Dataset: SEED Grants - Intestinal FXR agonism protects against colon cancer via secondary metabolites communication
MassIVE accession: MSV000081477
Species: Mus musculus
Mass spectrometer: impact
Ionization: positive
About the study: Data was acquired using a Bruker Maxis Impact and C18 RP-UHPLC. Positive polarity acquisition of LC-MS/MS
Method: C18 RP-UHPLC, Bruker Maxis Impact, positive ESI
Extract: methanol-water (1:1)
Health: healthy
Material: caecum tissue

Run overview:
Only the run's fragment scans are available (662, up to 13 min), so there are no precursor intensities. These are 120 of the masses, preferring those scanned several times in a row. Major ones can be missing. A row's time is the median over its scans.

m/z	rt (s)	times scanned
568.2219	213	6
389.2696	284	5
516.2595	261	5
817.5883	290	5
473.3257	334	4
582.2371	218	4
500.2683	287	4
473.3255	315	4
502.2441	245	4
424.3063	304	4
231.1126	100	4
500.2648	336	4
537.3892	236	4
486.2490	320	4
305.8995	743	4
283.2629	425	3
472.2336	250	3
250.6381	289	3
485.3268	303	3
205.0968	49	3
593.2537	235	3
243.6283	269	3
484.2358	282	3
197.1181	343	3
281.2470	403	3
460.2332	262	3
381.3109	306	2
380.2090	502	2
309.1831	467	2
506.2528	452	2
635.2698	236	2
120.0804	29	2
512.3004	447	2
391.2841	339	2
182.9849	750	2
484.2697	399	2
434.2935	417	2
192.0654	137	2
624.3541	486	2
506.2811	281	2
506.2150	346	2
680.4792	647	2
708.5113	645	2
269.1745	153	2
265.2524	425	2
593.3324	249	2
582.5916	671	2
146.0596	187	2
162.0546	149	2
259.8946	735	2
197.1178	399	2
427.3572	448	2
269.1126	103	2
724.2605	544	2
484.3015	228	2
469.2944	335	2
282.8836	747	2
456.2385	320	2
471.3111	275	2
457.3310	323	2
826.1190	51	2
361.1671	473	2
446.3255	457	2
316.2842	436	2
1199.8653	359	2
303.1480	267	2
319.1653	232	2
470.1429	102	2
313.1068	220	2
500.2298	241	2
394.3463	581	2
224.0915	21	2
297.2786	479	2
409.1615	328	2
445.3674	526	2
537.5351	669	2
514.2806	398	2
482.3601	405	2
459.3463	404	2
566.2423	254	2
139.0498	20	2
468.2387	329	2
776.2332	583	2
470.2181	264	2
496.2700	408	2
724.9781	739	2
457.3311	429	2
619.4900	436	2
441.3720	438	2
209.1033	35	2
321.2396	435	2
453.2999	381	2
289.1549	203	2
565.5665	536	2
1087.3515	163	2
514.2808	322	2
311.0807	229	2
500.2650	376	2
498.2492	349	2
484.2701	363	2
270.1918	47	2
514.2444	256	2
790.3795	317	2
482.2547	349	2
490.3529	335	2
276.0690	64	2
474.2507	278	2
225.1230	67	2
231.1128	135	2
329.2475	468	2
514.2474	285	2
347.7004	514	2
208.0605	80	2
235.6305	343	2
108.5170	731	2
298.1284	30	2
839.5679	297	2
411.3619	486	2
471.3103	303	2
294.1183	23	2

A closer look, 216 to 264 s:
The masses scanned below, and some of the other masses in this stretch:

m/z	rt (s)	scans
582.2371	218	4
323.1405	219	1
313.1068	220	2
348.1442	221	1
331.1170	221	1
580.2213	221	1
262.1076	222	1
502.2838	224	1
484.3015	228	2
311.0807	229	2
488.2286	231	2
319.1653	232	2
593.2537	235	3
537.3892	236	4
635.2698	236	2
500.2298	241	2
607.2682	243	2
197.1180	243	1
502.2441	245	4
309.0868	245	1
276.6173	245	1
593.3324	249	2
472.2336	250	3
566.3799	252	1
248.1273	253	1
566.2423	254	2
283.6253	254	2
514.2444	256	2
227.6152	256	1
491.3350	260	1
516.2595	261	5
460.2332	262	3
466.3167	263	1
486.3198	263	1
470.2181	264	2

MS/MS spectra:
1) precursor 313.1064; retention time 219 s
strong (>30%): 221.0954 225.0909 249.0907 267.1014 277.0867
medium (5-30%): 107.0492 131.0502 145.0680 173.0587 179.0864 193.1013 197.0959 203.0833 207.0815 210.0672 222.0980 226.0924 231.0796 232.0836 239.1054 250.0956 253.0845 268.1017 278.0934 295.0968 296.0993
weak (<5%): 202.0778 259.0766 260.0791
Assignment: Fragments: 267.1014 C17H15O3+, 249.0907 C17H13O2+. C18H17O5+; most likely C18H16O5 as [M+H]+. No structure assigned. Confidence 0.89.

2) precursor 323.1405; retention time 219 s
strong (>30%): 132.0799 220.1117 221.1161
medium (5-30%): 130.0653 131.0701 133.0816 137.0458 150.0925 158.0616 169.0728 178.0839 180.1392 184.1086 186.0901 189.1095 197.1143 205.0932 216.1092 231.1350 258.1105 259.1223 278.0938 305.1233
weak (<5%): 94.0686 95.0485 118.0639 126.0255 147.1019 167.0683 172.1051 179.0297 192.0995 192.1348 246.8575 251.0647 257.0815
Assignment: Ion formula probably C19H19N2O3+. A better scan would help confirm this. Confidence 0.80.

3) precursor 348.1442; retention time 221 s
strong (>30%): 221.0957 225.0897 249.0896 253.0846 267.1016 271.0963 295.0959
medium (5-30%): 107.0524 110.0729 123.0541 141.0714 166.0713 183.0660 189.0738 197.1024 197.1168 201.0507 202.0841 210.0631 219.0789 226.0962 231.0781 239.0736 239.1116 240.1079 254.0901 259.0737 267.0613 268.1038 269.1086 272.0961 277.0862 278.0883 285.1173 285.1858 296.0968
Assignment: Ion formula C18H22NO6+; adduct and structure open. A better scan would help confirm this. Confidence 0.90.

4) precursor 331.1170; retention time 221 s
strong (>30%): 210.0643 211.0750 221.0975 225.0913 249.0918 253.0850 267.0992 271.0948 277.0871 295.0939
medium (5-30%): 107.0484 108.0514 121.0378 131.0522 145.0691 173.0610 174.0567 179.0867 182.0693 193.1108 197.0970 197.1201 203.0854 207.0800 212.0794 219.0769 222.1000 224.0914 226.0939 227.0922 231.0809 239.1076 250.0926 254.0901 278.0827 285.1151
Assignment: Ion formula C18H19O6+; adduct and structure open. This ion alone may not settle the call.

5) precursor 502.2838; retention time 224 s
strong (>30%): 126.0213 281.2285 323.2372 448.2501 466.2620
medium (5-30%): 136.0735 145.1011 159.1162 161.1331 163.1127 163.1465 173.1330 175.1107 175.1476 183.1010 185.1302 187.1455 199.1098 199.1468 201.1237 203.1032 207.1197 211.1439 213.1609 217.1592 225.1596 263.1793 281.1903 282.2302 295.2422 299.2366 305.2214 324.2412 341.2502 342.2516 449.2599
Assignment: Assigned ions: 323.2372 C23H31O+, 281.2285 C18H33S+. C25H44NO7S+; most likely C25H43NO7S as [M+H]+. No structure assigned. Confidence 0.95. Likely class: Steroids and steroid derivatives.
Possible structures for C25H43NO7S [M+H]+ (probability): CC(CC(=O)NCCS(=O)(=O)O)C1CCC2C3C(O)C(O)C4CC(O)CCC4(C)C3CCC12C (in silico) (0.21); CC12CCC(O)CC1CC(O)C1C2CC(O)C2(C)C(CCCC(=O)NCCS(=O)(=O)O)CCC12 (0.05); CC(CC(=O)NCCS(=O)(=O)O)C1CCC2C3C(O)CC4CC(O)CCC4(C)C3CC(O)C12C (0.03); none of these (0.71)

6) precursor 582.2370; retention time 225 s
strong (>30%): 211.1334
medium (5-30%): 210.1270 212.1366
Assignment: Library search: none. Tentative formulas, best first: C22H41NNaO15+ 0.15.

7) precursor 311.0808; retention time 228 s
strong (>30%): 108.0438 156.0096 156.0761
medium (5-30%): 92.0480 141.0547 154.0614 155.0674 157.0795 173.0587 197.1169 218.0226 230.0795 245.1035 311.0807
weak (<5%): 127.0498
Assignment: Peaks explained: 245.1035 C12H13N4O2+, 156.0761 C6H10N3O2+, 154.0614 C6H8N3O2+, 108.0438 C6H6NO+. [M+H]+ of C12H14N4O4S, probably Sulfadimethoxine, COc1cc(NS(=O)(=O)c2ccc(N)cc2)nc(OC)n1. Confidence 0.77. Likely class: Benzene and substituted derivatives.
Possible structures for C12H14N4O4S [M+H]+ (probability): Sulfadimethoxine, COc1cc(NS(=O)(=O)c2ccc(N)cc2)nc(OC)n1 (0.77); sulphamoprine, COc1cc(OC)nc(NS(=O)(=O)c2ccc(N)cc2)n1 (0.09); Sulfadoxine, COc1ncnc(NS(=O)(=O)c2ccc(N)cc2)c1OC (0.05); none of these (0.09)

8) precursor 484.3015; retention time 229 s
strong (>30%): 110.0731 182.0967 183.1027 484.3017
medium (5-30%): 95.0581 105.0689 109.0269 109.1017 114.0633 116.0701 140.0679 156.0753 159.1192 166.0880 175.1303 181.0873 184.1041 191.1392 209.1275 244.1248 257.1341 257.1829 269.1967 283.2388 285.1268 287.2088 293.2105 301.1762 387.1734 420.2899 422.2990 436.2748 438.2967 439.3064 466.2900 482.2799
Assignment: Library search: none. Formula: undetermined. Mass differences fit H2O to 466.2900, CH2O2 to 438.2967. Fragments with one fitting formula: 116.0701 C5H10NO2+, 109.1017 C8H13+, 105.0689 C8H9+.

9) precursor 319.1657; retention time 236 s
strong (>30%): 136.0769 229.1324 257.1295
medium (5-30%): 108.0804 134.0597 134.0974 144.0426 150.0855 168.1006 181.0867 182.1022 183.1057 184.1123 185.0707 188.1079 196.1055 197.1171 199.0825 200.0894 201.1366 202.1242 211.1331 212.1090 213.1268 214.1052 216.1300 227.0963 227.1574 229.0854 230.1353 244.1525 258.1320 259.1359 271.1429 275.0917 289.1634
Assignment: Ion formula probably C17H23N2O4+. A better scan would help confirm this.

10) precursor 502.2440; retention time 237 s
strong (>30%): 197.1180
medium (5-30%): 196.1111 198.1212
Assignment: Ion formula probably C27H36NO8+. A better scan would help confirm this.

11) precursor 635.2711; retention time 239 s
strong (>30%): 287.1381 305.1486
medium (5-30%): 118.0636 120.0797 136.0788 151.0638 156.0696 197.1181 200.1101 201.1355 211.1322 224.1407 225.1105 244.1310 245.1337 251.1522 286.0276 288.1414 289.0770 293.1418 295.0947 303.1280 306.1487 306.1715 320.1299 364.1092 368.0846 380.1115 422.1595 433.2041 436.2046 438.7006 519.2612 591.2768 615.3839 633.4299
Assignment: C33H39N4O9+; most likely C33H38N4O9 as [M+H]+. No structure assigned. A better scan would help confirm this. Confidence 0.71.

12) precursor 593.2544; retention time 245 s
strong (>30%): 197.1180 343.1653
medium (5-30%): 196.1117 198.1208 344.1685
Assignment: Ion formula probably C25H41N2O14+. This ion alone may not settle the call.

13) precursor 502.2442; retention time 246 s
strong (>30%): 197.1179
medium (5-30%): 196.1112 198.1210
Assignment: Ion formula probably C27H36NO8+. A better scan would help confirm this.

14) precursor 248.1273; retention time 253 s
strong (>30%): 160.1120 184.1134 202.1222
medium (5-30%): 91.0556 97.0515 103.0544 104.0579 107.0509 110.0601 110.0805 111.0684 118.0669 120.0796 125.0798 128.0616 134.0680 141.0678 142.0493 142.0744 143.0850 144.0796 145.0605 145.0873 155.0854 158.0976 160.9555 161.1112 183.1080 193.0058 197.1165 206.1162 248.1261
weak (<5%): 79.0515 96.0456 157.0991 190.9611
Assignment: C14H18NO3+; most likely C14H17NO3 as [M+H]+. No structure assigned. Confidence 0.92. Likely class: Carboxylic acids and derivatives.
Possible structures for C14H17NO3 [M+H]+ (probability): 2-(4-oxopent-2-en-2-ylamino)-3-phenylpropanoic acid, CC(=O)C=C(C)NC(Cc1ccccc1)C(=O)O (0.45); none of these (0.55)

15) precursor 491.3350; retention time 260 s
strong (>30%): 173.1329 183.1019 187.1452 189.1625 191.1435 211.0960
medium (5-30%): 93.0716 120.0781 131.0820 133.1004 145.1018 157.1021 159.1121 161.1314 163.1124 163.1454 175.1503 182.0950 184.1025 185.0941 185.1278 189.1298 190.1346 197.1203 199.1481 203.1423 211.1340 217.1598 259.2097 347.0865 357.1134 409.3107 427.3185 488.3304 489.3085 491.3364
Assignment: Fragment formulas: 211.0960 C11H15O4+, 191.1435 C13H19O+, 189.1625 C14H21+, 183.1019 C10H15O3+. Ion formula probably C29H47O6+. Confidence 0.53.

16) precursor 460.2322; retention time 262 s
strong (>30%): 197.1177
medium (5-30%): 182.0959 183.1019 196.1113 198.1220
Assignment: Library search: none. Formula: undetermined.

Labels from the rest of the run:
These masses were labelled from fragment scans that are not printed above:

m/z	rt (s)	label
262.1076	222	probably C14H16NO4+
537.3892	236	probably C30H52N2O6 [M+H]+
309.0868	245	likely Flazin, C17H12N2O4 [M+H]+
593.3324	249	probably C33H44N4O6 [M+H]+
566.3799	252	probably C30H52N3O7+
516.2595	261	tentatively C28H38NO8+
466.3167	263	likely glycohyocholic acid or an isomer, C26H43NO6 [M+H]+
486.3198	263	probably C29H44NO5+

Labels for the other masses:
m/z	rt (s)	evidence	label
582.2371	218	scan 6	unknown
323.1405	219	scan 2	tentatively C19H19N2O3+
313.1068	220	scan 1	probably C18H16O5 [M+H]+
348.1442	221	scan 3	probably C18H22NO6+
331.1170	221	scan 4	probably C18H19O6+
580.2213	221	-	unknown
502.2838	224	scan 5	probably C25H43NO7S [M+H]+
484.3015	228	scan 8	unknown
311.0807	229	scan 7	likely Sulfadimethoxine, C12H14N4O4S [M+H]+, often an added standard
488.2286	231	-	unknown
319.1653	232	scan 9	tentatively C17H23N2O4+
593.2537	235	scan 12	tentatively C25H41N2O14+
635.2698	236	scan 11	probably C33H38N4O9 [M+H]+
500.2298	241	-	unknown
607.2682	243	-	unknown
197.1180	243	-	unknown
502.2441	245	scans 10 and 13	tentatively C27H36NO8+
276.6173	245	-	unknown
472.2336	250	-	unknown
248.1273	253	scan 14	probably C14H17NO3 [M+H]+
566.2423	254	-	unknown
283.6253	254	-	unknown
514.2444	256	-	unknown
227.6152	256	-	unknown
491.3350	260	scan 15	tentatively C29H47O6+
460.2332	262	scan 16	unknown
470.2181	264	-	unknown